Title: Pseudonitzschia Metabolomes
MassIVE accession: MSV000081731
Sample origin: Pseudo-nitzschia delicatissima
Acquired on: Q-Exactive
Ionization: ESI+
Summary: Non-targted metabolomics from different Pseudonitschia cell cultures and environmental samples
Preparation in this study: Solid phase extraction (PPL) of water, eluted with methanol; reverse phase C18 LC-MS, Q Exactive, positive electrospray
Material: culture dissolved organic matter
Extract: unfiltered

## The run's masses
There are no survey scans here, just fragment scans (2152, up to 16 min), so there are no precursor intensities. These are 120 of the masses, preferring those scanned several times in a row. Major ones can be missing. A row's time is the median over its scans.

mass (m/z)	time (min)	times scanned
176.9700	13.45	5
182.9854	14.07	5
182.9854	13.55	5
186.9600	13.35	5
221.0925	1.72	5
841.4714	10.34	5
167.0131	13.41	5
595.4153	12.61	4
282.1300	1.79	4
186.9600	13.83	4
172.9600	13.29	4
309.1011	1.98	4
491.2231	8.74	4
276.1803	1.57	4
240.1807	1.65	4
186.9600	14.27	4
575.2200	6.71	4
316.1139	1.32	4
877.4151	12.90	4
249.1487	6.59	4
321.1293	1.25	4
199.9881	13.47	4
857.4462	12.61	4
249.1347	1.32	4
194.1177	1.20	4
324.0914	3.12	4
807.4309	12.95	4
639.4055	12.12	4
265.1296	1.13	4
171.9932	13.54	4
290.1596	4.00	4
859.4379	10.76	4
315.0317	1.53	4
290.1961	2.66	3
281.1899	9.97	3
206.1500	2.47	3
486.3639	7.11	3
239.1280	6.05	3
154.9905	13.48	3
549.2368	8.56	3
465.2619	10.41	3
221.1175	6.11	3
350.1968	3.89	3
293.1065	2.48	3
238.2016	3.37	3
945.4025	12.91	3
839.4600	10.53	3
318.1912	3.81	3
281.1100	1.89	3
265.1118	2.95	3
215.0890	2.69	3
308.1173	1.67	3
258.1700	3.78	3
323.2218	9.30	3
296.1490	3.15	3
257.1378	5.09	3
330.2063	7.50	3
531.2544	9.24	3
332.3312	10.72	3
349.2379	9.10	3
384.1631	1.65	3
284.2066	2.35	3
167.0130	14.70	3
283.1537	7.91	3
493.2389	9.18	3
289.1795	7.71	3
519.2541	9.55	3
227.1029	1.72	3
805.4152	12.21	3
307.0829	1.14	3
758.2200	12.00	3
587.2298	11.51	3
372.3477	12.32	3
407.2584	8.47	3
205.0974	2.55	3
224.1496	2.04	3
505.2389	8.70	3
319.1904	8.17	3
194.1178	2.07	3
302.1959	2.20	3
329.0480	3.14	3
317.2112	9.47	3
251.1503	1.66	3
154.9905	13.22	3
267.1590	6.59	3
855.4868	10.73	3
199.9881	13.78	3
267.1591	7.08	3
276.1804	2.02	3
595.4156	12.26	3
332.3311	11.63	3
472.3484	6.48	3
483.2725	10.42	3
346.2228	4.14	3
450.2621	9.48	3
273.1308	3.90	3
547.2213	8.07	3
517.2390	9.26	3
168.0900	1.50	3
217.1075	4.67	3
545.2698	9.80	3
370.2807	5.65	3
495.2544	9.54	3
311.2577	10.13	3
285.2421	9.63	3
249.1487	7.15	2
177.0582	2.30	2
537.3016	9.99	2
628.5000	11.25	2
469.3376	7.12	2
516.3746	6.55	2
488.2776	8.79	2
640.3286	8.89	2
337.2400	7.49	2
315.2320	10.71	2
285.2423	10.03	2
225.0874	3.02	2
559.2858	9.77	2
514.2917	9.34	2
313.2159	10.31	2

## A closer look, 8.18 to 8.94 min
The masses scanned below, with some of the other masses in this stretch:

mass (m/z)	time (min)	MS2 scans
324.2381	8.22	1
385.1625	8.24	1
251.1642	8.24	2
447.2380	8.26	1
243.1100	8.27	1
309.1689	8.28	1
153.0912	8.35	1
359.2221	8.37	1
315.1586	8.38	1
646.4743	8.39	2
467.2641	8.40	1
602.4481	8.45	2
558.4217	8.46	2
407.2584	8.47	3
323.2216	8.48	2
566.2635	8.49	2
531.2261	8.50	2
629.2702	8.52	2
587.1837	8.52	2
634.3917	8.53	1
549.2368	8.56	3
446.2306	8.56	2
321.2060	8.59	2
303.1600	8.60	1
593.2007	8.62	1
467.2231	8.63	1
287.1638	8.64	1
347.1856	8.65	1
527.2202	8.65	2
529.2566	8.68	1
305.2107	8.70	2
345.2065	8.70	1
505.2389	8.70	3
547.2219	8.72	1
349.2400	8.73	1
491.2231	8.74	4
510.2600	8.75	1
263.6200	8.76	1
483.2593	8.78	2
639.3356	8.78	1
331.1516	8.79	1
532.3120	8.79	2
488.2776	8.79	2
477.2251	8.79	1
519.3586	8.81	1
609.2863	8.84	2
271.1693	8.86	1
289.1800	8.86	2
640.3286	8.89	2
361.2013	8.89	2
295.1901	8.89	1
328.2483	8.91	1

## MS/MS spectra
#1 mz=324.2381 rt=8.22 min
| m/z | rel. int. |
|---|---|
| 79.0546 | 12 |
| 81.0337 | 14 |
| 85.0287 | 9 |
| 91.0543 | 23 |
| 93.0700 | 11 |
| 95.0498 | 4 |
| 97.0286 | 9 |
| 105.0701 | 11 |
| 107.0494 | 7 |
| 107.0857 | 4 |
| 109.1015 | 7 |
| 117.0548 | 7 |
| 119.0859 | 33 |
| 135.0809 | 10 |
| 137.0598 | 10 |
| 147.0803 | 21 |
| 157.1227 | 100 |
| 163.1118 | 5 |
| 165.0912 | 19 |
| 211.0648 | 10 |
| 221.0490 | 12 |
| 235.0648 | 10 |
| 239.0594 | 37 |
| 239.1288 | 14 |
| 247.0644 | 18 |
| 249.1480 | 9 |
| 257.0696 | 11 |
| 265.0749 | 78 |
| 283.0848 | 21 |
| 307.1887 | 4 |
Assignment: Ion formula probably C15H34NO6+. This spectrum alone may not be enough to confirm it.
Assigned peaks:
- 79.0546 C6H7+
- 81.0337 C5H5O+
- 85.0287 C4H5O2+
- 91.0543 C7H7+
- 93.0700 C7H9+
- 95.0498 C6H7O+
- 97.0286 C5H5O2+
- 105.0701 C8H9+
- 107.0494 C7H7O+
- 107.0857 C8H11+
- 109.1015 C8H13+
- 117.0548 C5H9O3+
- 119.0859 C9H11+
- 135.0809 C9H11O+
- 137.0598 C8H9O2+
- 147.0803 C10H11O+
- 157.1227 C9H17O2+
- 163.1118 C11H15O+
- 165.0912 C10H13O2+

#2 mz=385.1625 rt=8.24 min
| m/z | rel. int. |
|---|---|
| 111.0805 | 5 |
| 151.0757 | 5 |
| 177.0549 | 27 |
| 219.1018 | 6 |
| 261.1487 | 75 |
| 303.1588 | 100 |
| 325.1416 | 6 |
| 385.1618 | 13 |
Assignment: C20H26NaO6+; most likely C20H26O6 as [M+Na]+. No structure assigned.
Assigned peaks:
- 111.0805 C7H11O+
- 151.0757 C9H11O2+
- 177.0549 C10H9O3+
- 219.1018 C13H15O3+ loss of C7H11NaO3
- 261.1487 C16H21O3+ loss of C4H5NaO3
- 303.1588 C18H23O4+ loss of C2H3NaO2
- 325.1416 C18H22NaO4+ loss of C2H4O2
- 385.1618 precursor

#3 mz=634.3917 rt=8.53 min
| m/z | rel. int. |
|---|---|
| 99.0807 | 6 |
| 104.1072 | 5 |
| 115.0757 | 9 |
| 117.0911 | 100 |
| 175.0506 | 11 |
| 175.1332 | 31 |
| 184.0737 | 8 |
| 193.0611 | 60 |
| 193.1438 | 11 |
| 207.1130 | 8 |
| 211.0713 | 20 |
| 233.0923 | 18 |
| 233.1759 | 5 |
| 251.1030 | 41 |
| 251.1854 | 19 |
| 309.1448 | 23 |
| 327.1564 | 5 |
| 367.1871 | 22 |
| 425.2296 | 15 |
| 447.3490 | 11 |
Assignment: Small ions: 117.0911 C6H13O2+, 115.0757 C6H11O2+, 99.0807 C6H11O+. No confident formula. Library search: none.

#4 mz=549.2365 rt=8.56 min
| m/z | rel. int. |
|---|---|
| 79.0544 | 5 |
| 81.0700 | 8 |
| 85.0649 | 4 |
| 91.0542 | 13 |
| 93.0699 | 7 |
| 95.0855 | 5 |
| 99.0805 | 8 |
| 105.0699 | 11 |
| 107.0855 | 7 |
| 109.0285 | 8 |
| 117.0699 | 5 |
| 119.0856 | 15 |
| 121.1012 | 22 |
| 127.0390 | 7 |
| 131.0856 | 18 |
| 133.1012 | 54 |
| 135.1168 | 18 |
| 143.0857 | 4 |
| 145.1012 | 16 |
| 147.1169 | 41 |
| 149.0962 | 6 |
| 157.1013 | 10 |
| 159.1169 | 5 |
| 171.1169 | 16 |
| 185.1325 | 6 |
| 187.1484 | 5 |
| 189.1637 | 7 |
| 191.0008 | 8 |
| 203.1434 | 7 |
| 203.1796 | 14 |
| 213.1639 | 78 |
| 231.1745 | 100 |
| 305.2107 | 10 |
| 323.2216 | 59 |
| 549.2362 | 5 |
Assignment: Tentatively the lipid SQMG 16:4 (C25H40O11S, [M+H]+).
Assigned peaks:
- 79.0544 C6H7+
- 81.0700 C6H9+
- 85.0649 C5H9O+
- 91.0542 C7H7+
- 93.0699 C7H9+
- 95.0855 C7H11+
- 99.0805 C6H11O+
- 105.0699 C8H9+
- 107.0855 C8H11+
- 109.0285 C6H5O2+
- 117.0699 C9H9+
- 119.0856 C9H11+
- 121.1012 C9H13+
- 127.0390 C6H7O3+
- 131.0856 C10H11+
- 133.1012 C10H13+
- 135.1168 C10H15+
- 143.0857 C11H11+
- 145.1012 C11H13+
- 147.1169 C11H15+
- 149.0962 C10H13O+
- 157.1013 C12H13+
- 159.1169 C12H15+
- 171.1169 C13H15+
- 185.1325 C14H17+
- 187.1484 C14H19+
- 189.1637 C14H21+
- 191.0008 C6H7O5S+
- 203.1434 C14H19O+
- 203.1796 C15H23+
- 213.1639 C16H21+
- 231.1745 C16H23O+
- 305.2107 C19H29O3+
- 323.2216 C19H31O4+
- 549.2362 precursor

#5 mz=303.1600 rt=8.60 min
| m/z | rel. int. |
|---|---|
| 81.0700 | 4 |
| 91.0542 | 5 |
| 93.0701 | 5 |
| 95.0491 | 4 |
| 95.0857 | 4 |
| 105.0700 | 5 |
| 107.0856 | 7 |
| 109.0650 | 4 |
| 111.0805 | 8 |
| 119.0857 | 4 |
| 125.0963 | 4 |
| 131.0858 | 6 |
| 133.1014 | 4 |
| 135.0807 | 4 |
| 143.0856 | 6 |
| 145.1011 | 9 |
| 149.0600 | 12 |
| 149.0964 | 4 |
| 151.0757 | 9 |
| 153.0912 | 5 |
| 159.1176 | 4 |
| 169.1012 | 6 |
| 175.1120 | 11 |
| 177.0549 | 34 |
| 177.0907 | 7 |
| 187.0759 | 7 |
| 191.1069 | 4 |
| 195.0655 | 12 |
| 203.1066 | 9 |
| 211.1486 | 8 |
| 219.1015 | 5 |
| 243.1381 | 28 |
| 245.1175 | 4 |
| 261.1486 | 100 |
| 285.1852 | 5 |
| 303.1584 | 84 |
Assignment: Precursor loses C2H2O to 261.1486, C2H4O2 to 243.1381. Candidate ion formulas, none certain: C18H23O4+ 0.74. If C18H23O4+: assigned ions: 261.1486 C16H21O3+, 245.1175 C15H17O3+, 243.1381 C16H19O2+, 219.1015 C13H15O3+, 211.1486 C16H19+, 203.1066 C13H15O2+, 195.0655 C10H11O4+, 191.1069 C12H15O2+, 187.0759 C12H11O2+, 177.0907 C11H13O2+, 177.0549 C10H9O3+, 175.1120 C12H15O+, 169.1012 C13H13+, 159.1176 C12H15+, 153.0912 C9H13O2+, 151.0757 C9H11O2+, 149.0964 C10H13O+, 149.0600 C9H9O2+, 145.1011 C11H13+, 143.0856 C11H11+, 135.0807 C9H11O+, 133.1014 C10H13+, 131.0858 C10H11+, 125.0963 C8H13O+, 119.0857 C9H11+, 111.0805 C7H11O+, 109.0650 C7H9O+, 107.0856 C8H11+, 105.0700 C8H9+, 95.0857 C7H11+, 95.0491 C6H7O+, 93.0701 C7H9+, 91.0542 C7H7+, 81.0700 C6H9+. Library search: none.

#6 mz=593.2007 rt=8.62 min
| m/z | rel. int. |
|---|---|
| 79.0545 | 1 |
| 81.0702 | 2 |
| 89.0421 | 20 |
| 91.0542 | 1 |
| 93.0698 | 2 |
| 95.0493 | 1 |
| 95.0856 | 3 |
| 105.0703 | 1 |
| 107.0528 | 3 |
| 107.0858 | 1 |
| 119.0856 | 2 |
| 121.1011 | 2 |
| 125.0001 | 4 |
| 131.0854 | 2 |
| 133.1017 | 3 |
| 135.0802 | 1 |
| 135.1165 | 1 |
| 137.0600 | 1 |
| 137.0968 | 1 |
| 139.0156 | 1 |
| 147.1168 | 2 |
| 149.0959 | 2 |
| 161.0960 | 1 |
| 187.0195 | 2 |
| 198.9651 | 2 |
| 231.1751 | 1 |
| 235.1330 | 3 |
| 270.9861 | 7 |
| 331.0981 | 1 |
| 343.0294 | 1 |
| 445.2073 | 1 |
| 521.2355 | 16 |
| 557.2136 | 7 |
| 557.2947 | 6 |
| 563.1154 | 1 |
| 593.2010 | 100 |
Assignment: Elutes with scan 4, and the two masses fit one molecule, C25H40O11S, as [M+H]+ there and [M+2Na-H]+ here. From this scan alone: Small ions: 147.1168 C11H15+, 137.0968 C9H13O+, 135.1165 C10H15+, 133.1017 C10H13+, 131.0854 C10H11+, 121.1011 C9H13+, 119.0856 C9H11+, 107.0858 C8H11+, 105.0703 C8H9+, 95.0856 C7H11+, 93.0698 C7H9+, 81.0702 C6H9+, 79.0545 C6H7+. No confident formula. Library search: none.

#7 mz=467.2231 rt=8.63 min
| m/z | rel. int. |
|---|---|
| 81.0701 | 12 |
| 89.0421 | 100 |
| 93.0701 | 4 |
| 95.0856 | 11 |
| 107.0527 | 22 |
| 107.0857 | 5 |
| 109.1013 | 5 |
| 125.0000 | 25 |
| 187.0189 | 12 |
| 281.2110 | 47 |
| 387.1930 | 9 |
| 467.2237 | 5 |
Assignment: Small ions: 109.1013 C8H13+, 95.0856 C7H11+, 81.0701 C6H9+. Candidate ion formulas, none certain: C26H36NaO4S+ 0.20. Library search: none.

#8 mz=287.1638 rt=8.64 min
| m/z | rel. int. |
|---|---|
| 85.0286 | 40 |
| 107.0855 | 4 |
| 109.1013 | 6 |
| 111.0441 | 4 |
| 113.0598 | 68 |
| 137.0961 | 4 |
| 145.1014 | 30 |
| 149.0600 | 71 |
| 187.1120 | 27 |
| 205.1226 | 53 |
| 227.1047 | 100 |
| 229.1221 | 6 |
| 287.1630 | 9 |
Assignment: Ion formula probably C18H23O3+. Possibly formed in the source.
Assigned peaks:
- 85.0286 C4H5O2+
- 107.0855 C8H11+ loss of C10H12O3
- 109.1013 C8H13+ loss of C10H10O3
- 111.0441 C6H7O2+ loss of C12H16O
- 113.0598 C6H9O2+ loss of C12H14O
- 137.0961 C9H13O+ loss of C9H10O2
- 145.1014 C11H13+ loss of C7H10O3
- 149.0600 C9H9O2+ loss of C9H14O
- 187.1120 C13H15O+ loss of C5H8O2
- 205.1226 C13H17O2+ loss of C5H6O
- 229.1221 C15H17O2+ loss of C3H6O
- 287.1630 precursor

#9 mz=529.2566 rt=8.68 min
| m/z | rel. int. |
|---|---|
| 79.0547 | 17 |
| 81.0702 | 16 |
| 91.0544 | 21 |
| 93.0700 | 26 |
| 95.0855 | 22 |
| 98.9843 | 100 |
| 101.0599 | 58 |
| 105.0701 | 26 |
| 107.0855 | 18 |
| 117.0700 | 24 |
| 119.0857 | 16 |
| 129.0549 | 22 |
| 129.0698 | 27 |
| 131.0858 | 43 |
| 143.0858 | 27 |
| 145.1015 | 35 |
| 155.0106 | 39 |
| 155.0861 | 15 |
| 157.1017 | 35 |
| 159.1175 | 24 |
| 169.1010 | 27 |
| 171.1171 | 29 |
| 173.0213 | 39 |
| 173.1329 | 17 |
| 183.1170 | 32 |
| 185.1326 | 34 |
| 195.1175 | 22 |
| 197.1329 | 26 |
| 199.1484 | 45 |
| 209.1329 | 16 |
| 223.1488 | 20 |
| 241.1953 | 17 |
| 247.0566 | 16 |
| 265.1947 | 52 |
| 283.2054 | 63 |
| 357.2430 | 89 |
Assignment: Small ions: 173.1329 C13H17+, 171.1171 C13H15+, 169.1010 C13H13+, 159.1175 C12H15+, 157.1017 C12H13+, 155.0861 C12H11+, 145.1015 C11H13+, 143.0858 C11H11+, 131.0858 C10H11+, 129.0698 C10H9+, 129.0549 C6H9O3+, 119.0857 C9H11+, 117.0700 C9H9+, 107.0855 C8H11+, 105.0701 C8H9+, 101.0599 C5H9O2+, 95.0855 C7H11+, 93.0700 C7H9+, 91.0544 C7H7+, 81.0702 C6H9+, 79.0547 C6H7+. Candidate ion formulas, none certain: C26H42O9P+ 0.36. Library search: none.

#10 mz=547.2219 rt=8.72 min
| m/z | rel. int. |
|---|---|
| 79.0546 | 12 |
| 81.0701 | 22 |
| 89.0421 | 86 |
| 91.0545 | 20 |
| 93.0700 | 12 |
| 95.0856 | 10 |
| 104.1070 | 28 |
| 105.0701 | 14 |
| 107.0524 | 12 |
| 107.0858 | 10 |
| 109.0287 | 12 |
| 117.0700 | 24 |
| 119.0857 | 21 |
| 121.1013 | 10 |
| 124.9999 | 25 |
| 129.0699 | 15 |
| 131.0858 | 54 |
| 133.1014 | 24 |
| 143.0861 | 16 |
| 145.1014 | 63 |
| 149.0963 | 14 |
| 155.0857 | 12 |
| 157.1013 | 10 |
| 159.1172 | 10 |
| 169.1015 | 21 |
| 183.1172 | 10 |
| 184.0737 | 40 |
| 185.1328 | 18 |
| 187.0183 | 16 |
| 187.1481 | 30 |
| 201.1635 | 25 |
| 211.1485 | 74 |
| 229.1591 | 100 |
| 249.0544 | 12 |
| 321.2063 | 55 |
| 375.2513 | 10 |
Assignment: Small ions: 169.1015 C13H13+, 159.1172 C12H15+, 157.1013 C12H13+, 155.0857 C12H11+, 149.0963 C10H13O+, 145.1014 C11H13+, 143.0861 C11H11+, 133.1014 C10H13+, 131.0858 C10H11+, 129.0699 C10H9+, 121.1013 C9H13+, 119.0857 C9H11+, 117.0700 C9H9+, 109.0287 C6H5O2+, 107.0858 C8H11+, 105.0701 C8H9+, 104.1070 C5H14NO+, 95.0856 C7H11+, 93.0700 C7H9+, 91.0545 C7H7+, 81.0701 C6H9+, 79.0546 C6H7+. Candidate ion formulas, none certain: C26H35N4O7S+ 0.08. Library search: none.

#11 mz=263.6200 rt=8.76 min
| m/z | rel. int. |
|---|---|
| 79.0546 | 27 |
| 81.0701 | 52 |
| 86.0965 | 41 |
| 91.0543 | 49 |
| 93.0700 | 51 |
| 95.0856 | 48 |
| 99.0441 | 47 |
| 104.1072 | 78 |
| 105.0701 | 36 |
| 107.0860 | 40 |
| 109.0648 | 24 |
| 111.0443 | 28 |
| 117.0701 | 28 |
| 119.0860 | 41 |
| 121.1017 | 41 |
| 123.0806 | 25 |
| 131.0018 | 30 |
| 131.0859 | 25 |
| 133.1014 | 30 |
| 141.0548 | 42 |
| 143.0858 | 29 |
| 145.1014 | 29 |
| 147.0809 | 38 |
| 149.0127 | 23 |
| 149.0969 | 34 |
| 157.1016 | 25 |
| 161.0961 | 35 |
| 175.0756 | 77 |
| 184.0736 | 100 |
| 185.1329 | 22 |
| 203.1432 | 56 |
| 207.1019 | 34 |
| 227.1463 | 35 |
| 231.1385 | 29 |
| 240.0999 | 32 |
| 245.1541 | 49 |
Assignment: No confident formula. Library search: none.

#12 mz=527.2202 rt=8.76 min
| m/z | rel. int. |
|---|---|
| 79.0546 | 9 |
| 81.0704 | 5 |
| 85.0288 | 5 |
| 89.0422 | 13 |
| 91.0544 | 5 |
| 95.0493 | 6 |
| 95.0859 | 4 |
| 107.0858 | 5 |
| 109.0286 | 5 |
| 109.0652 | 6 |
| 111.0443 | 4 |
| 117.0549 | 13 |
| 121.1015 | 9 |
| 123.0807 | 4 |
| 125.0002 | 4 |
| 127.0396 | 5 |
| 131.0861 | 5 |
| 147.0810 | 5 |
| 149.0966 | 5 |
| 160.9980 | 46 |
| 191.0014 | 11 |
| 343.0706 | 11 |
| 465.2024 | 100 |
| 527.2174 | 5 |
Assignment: Small ions: 127.0396 C6H7O3+, 121.1015 C9H13+, 117.0549 C5H9O3+, 109.0652 C7H9O+, 109.0286 C6H5O2+, 95.0493 C6H7O+, 91.0544 C7H7+, 81.0704 C6H9+, 79.0546 C6H7+. No confident formula. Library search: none.

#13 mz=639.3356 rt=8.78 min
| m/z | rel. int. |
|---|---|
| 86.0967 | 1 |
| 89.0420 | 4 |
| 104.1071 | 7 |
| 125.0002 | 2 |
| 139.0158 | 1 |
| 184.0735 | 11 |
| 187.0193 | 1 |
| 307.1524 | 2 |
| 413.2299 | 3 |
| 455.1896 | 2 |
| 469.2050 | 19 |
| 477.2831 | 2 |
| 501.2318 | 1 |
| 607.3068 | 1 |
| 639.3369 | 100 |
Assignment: Precursor loses C6H10O5 to 477.2831. Small ions: 104.1071 C5H14NO+, 86.0967 C5H12N+. No confident formula. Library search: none.

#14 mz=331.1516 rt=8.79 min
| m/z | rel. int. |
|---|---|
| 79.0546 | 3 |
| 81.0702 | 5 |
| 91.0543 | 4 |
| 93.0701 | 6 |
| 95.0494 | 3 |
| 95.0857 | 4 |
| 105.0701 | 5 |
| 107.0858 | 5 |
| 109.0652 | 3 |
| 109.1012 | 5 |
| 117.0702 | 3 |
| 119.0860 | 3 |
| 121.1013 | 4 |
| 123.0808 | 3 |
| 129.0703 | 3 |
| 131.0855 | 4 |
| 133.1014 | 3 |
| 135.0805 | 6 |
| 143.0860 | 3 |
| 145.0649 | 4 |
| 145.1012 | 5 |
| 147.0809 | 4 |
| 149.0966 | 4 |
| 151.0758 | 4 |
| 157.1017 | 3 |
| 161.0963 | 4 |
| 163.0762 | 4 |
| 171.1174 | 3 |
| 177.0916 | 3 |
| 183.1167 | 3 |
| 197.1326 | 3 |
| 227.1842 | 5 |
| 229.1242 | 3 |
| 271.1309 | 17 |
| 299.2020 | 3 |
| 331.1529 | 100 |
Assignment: Ion formula probably C17H24NaO5+.
Assigned peaks:
- 79.0546 C6H7+
- 81.0702 C6H9+
- 91.0543 C7H7+
- 93.0701 C7H9+
- 95.0494 C6H7O+
- 95.0857 C7H11+
- 105.0701 C8H9+
- 107.0858 C8H11+
- 109.0652 C7H9O+
- 109.1012 C8H13+
- 117.0702 C9H9+
- 119.0860 C9H11+
- 121.1013 C9H13+
- 123.0808 C8H11O+
- 129.0703 C10H9+
- 131.0855 C10H11+
- 133.1014 C10H13+ loss of C7H11NaO5
- 135.0805 C9H11O+ loss of C8H13NaO4
- 143.0860 C11H11+ loss of C6H13NaO5
- 145.0649 C10H9O+ loss of C7H15NaO4
- 145.1012 C11H13+ loss of C6H11NaO5
- 147.0809 C10H11O+ loss of C7H13NaO4
- 149.0966 C10H13O+ loss of C7H11NaO4
- 151.0758 C9H11O2+ loss of C8H13NaO3
- 157.1017 C12H13+ loss of C5H11NaO5
- 161.0963 C11H13O+ loss of C6H11NaO4
- 163.0762 C10H11O2+ loss of C7H13NaO3
- 171.1174 C13H15+ loss of C4H9NaO5
- 177.0916 C11H13O2+ loss of C6H11NaO3
- 183.1167 C14H15+
- 197.1326 C15H17+
- 271.1309 C15H20NaO3+ loss of C2H4O2
- 331.1529 precursor

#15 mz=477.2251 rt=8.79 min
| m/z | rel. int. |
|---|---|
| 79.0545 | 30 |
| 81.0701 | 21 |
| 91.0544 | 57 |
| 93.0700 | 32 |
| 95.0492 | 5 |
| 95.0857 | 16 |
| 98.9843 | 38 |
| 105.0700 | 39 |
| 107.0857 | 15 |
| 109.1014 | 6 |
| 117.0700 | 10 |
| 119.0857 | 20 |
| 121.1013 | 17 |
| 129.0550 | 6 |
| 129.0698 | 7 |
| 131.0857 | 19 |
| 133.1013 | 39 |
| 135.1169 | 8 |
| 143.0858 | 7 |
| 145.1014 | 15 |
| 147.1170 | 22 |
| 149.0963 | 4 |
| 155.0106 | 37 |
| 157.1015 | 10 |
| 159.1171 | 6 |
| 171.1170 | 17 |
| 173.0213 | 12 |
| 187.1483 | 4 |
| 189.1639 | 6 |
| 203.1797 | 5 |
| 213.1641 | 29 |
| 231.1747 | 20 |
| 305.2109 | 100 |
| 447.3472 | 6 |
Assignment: Likely the lipid LPG 16:4 (C22H37O9P, [M+H]+).
Assigned peaks:
- 79.0545 C6H7+
- 81.0701 C6H9+
- 91.0544 C7H7+
- 93.0700 C7H9+
- 95.0492 C6H7O+
- 95.0857 C7H11+
- 98.9843 H4O4P+
- 105.0700 C8H9+
- 107.0857 C8H11+
- 109.1014 C8H13+
- 117.0700 C9H9+
- 119.0857 C9H11+
- 121.1013 C9H13+
- 129.0550 C6H9O3+
- 129.0698 C10H9+
- 131.0857 C10H11+
- 133.1013 C10H13+
- 135.1169 C10H15+
- 143.0858 C11H11+
- 145.1014 C11H13+
- 147.1170 C11H15+
- 149.0963 C10H13O+
- 155.0106 C3H8O5P+
- 157.1015 C12H13+
- 159.1171 C12H15+
- 171.1170 C13H15+
- 173.0213 C3H10O6P+
- 187.1483 C14H19+
- 189.1639 C14H21+
- 203.1797 C15H23+
- 213.1641 C16H21+
- 231.1747 C16H23O+
- 305.2109 C19H29O3+ loss of C3H9O6P

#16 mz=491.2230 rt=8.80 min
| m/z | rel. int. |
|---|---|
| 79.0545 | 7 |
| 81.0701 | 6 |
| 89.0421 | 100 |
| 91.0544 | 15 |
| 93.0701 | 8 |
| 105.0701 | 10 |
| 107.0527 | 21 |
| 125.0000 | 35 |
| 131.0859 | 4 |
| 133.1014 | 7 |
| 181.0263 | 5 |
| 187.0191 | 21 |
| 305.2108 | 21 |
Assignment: Small ions: 133.1014 C10H13+, 105.0701 C8H9+, 93.0701 C7H9+, 91.0544 C7H7+, 81.0701 C6H9+, 79.0545 C6H7+. No confident formula. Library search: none.

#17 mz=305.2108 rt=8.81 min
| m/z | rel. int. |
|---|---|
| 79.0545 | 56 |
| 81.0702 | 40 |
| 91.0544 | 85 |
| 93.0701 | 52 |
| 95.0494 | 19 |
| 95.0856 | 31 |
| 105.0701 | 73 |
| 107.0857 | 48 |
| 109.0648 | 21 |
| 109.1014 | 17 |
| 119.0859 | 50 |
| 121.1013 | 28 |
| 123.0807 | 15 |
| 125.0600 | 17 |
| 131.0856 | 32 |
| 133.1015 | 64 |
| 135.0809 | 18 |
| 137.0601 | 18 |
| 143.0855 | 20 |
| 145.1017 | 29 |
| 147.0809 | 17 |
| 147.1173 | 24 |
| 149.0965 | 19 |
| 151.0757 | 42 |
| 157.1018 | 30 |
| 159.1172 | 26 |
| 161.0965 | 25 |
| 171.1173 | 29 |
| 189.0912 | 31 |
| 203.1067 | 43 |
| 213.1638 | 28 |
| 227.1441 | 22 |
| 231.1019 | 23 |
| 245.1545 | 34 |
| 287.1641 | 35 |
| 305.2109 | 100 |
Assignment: Composition C19H29O3+; not identified further.
Assigned peaks:
- 79.0545 C6H7+
- 81.0702 C6H9+
- 91.0544 C7H7+
- 93.0701 C7H9+
- 95.0494 C6H7O+
- 95.0856 C7H11+
- 105.0701 C8H9+
- 107.0857 C8H11+ loss of C11H18O3
- 109.0648 C7H9O+ loss of C12H20O2
- 109.1014 C8H13+ loss of C11H16O3
- 119.0859 C9H11+ loss of C10H18O3
- 121.1013 C9H13+ loss of C10H16O3
- 123.0807 C8H11O+ loss of C11H18O2
- 125.0600 C7H9O2+ loss of C12H20O
- 131.0856 C10H11+ loss of C9H18O3
- 133.1015 C10H13+ loss of C9H16O3
- 135.0809 C9H11O+ loss of C10H18O2
- 137.0601 C8H9O2+ loss of C11H20O
- 143.0855 C11H11+ loss of C8H18O3
- 145.1017 C11H13+ loss of C8H16O3
- 147.0809 C10H11O+ loss of C9H18O2
- 147.1173 C11H15+ loss of C8H14O3
- 149.0965 C10H13O+ loss of C9H16O2
- 151.0757 C9H11O2+ loss of C10H18O
- 157.1018 C12H13+ loss of C7H16O3
- 159.1172 C12H15+ loss of C7H14O3
- 161.0965 C11H13O+ loss of C8H16O2
- 171.1173 C13H15+ loss of C6H14O3
- 189.0912 C12H13O2+ loss of C7H16O
- 203.1067 C13H15O2+ loss of C6H14O
- 213.1638 C16H21+ loss of C3H8O3
- 227.1441 C16H19O+
- 245.1545 C16H21O2+ loss of C3H8O
- 305.2109 precursor

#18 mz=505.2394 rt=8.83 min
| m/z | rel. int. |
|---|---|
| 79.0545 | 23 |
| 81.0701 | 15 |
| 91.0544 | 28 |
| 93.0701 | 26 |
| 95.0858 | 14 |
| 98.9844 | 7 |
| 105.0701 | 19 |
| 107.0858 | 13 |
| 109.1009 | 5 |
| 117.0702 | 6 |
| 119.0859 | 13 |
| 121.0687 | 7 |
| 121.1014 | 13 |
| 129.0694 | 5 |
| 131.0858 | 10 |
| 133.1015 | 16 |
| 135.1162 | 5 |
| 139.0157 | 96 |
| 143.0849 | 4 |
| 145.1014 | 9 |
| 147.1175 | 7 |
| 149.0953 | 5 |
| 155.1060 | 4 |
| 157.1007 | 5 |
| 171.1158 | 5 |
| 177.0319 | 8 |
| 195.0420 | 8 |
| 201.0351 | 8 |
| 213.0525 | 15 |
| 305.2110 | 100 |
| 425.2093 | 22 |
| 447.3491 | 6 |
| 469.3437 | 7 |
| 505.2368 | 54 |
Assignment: Small ions: 147.1175 C11H15+, 145.1014 C11H13+, 133.1015 C10H13+, 131.0858 C10H11+, 121.1014 C9H13+, 119.0859 C9H11+, 117.0702 C9H9+, 109.1009 C8H13+, 107.0858 C8H11+, 105.0701 C8H9+, 95.0858 C7H11+, 93.0701 C7H9+, 91.0544 C7H7+, 81.0701 C6H9+, 79.0545 C6H7+. No confident formula. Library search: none.

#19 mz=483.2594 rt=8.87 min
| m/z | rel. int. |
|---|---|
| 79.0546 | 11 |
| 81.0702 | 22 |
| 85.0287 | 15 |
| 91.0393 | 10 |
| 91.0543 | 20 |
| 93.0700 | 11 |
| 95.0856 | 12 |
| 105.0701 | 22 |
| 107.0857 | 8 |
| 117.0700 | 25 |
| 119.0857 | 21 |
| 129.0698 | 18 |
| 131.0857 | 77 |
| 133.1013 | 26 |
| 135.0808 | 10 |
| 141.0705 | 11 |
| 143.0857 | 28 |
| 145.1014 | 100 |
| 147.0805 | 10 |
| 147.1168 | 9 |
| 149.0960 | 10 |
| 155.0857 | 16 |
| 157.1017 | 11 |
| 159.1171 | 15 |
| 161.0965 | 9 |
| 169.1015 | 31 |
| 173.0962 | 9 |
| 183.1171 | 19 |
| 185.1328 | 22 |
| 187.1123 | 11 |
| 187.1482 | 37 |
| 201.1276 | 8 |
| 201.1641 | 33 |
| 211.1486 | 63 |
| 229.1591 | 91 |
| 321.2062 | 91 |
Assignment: Composition C25H39O9+; not identified further.
Assigned peaks:
- 79.0546 C6H7+
- 81.0702 C6H9+
- 85.0287 C4H5O2+
- 91.0393 C3H7O3+
- 91.0543 C7H7+
- 93.0700 C7H9+
- 95.0856 C7H11+
- 105.0701 C8H9+
- 107.0857 C8H11+
- 117.0700 C9H9+
- 119.0857 C9H11+
- 129.0698 C10H9+
- 131.0857 C10H11+
- 133.1013 C10H13+
- 135.0808 C9H11O+
- 141.0705 C11H9+
- 143.0857 C11H11+
- 145.1014 C11H13+
- 147.0805 C10H11O+
- 147.1168 C11H15+
- 149.0960 C10H13O+
- 155.0857 C12H11+
- 157.1017 C12H13+
- 159.1171 C12H15+
- 161.0965 C11H13O+
- 169.1015 C13H13+
- 173.0962 C12H13O+
- 183.1171 C14H15+
- 185.1328 C14H17+
- 187.1123 C13H15O+
- 187.1482 C14H19+
- 201.1276 C14H17O+
- 201.1641 C15H21+
- 211.1486 C16H19+
- 229.1591 C16H21O+
- 321.2062 C19H29O4+ loss of C6H10O5

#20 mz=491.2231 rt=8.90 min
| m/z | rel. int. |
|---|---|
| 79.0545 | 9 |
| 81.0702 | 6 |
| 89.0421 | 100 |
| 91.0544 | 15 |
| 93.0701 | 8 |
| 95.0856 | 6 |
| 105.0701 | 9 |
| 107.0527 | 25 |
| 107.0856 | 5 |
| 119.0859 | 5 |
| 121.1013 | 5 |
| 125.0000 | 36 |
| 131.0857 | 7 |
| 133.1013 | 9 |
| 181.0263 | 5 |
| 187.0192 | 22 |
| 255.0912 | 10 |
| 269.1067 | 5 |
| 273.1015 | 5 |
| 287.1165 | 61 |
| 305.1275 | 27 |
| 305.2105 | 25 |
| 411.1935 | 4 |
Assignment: Small ions: 133.1013 C10H13+, 131.0857 C10H11+, 121.1013 C9H13+, 119.0859 C9H11+, 105.0701 C8H9+, 95.0856 C7H11+, 93.0701 C7H9+, 91.0544 C7H7+, 81.0702 C6H9+, 79.0545 C6H7+. No confident formula. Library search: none.

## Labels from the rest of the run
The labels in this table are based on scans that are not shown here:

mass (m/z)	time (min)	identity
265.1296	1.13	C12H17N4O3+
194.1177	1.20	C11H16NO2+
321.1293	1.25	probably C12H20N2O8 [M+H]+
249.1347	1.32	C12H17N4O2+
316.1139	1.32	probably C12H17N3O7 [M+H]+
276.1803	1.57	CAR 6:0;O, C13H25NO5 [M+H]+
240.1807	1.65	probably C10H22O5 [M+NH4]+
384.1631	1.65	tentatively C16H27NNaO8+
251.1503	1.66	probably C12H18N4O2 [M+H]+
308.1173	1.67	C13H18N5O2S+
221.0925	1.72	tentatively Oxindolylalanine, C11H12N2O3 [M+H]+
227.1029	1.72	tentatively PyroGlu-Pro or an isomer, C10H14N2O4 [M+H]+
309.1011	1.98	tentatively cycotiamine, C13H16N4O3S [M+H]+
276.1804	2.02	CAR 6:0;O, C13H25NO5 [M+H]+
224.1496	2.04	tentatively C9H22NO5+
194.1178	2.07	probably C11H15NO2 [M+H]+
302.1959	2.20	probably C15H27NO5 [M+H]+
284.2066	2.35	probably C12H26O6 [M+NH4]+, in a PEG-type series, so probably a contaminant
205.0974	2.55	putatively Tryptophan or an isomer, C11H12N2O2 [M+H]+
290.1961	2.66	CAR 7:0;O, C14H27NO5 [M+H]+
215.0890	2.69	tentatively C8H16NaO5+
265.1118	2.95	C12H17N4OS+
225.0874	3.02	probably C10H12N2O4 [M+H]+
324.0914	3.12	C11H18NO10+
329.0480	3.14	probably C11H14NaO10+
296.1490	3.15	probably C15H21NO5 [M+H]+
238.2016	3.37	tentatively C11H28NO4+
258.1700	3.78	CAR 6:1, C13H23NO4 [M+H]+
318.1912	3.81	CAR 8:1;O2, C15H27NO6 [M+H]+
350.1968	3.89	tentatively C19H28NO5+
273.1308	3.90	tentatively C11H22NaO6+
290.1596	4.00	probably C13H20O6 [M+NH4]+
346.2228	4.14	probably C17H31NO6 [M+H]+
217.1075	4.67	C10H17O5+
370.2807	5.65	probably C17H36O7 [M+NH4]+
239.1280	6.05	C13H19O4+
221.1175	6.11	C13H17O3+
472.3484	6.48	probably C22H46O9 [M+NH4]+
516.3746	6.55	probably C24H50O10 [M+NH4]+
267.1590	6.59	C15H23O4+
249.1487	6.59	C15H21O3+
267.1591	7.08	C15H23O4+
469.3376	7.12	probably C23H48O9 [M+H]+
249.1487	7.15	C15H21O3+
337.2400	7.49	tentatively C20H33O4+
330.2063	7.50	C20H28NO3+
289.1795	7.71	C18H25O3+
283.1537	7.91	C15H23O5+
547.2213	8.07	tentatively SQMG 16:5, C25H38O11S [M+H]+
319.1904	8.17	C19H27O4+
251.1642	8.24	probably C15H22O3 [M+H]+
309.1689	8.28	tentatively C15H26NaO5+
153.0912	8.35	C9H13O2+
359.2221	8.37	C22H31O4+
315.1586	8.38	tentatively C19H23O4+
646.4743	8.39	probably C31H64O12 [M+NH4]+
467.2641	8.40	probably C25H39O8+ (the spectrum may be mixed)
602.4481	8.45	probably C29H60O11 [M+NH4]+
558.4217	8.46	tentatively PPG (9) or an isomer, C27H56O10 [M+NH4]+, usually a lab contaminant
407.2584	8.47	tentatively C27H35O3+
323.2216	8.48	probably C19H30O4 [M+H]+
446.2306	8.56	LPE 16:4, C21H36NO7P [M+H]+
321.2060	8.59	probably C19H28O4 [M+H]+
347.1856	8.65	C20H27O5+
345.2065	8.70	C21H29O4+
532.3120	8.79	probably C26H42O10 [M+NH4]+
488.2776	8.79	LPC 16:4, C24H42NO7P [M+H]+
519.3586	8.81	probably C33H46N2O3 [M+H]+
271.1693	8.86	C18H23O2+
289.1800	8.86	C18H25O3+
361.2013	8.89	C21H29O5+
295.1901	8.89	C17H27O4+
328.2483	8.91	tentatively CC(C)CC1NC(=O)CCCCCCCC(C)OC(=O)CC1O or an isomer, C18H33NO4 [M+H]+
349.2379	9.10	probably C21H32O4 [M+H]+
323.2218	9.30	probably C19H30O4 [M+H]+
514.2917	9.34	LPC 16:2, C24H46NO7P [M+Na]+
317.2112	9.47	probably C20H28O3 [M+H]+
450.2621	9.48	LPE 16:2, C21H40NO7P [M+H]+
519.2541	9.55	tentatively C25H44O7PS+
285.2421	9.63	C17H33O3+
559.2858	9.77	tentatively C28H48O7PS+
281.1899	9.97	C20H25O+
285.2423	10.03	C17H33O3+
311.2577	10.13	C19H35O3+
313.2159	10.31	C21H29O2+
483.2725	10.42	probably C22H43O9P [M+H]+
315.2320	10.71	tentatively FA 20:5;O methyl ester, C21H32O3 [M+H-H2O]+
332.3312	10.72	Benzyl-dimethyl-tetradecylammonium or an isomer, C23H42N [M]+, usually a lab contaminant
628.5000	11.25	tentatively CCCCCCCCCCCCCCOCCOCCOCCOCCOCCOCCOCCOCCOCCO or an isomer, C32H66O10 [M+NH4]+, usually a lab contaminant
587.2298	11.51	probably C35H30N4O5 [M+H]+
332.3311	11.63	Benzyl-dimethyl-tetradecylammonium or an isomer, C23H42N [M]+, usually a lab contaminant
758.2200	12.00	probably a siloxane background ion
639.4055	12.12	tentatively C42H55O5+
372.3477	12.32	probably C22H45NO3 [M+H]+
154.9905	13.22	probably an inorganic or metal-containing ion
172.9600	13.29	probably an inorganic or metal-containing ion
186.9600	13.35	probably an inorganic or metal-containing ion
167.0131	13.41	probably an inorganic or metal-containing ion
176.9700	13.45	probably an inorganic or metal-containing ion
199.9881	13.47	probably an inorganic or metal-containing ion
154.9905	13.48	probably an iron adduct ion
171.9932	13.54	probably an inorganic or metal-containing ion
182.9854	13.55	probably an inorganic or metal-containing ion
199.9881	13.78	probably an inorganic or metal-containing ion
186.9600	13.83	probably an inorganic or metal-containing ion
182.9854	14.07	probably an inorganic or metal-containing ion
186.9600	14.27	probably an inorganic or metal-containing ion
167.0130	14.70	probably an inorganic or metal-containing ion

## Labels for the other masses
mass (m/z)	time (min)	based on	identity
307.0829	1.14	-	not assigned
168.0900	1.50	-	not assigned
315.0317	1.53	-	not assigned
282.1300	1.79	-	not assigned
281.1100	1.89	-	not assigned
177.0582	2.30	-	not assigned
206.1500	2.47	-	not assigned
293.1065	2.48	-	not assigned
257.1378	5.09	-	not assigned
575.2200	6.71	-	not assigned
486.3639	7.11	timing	probably [M+NH4]+ of the molecule that gives 469.3376 (C23H48O9)
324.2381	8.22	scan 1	tentatively C15H34NO6+
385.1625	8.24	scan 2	probably C20H26O6 [M+Na]+
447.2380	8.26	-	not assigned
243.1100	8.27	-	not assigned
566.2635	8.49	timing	probably [M+NH4]+ of the molecule that gives 549.2368 (tentatively SQMG 16:4)
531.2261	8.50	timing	probably [M+H-H2O]+ of the molecule that gives 549.2368 (tentatively SQMG 16:4)
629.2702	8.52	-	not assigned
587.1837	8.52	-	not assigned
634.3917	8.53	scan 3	not assigned
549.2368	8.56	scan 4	tentatively SQMG 16:4, C25H40O11S [M+H]+
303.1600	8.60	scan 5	not assigned
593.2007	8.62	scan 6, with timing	probably [M+2Na-H]+ of the molecule that gives 549.2368 (tentatively SQMG 16:4)
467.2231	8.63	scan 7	not assigned
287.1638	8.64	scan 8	tentatively C18H23O3+
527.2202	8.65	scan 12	not assigned
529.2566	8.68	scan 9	not assigned
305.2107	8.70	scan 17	C19H29O3+
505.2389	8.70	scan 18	not assigned
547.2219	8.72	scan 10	not assigned
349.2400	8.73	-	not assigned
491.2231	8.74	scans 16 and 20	not assigned
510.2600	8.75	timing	probably [M+Na]+ of the molecule that gives 488.2776 (LPC 16:4)
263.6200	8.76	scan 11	not assigned
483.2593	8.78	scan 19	C25H39O9+
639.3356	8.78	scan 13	not assigned
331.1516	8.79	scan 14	tentatively C17H24NaO5+
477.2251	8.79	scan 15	likely LPG 16:4, C22H37O9P [M+H]+
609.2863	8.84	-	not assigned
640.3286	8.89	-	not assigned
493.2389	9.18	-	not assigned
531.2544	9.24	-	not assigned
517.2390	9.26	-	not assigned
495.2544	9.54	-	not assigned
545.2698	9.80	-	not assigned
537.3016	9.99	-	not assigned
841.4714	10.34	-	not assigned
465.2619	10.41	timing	probably [M+H-H2O]+ of the molecule that gives 483.2725 (C22H43O9P)
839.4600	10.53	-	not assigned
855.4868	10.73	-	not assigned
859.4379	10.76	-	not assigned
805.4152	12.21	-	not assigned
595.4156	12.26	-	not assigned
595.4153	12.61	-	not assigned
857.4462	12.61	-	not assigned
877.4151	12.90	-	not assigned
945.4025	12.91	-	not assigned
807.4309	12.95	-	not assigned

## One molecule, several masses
- At 7.12 min, 2 masses probably come from one molecule, C23H48O9: 469.3376 [M+H]+ and 486.3639 [M+NH4]+.
- At 8.56 min, 4 masses probably come from one molecule, tentatively SQMG 16:4 (C25H40O11S): 549.2368 [M+H]+, 566.2635 [M+NH4]+, 531.2261 [M+H-H2O]+ and 593.2007 [M+2Na-H]+.
- At 8.79 min, 2 masses probably come from one molecule, LPC 16:4 (C24H42NO7P): 488.2776 [M+H]+ and 510.2600 [M+Na]+.
- At 10.42 min, 2 masses probably come from one molecule, C22H43O9P: 483.2725 [M+H]+ and 465.2619 [M+H-H2O]+.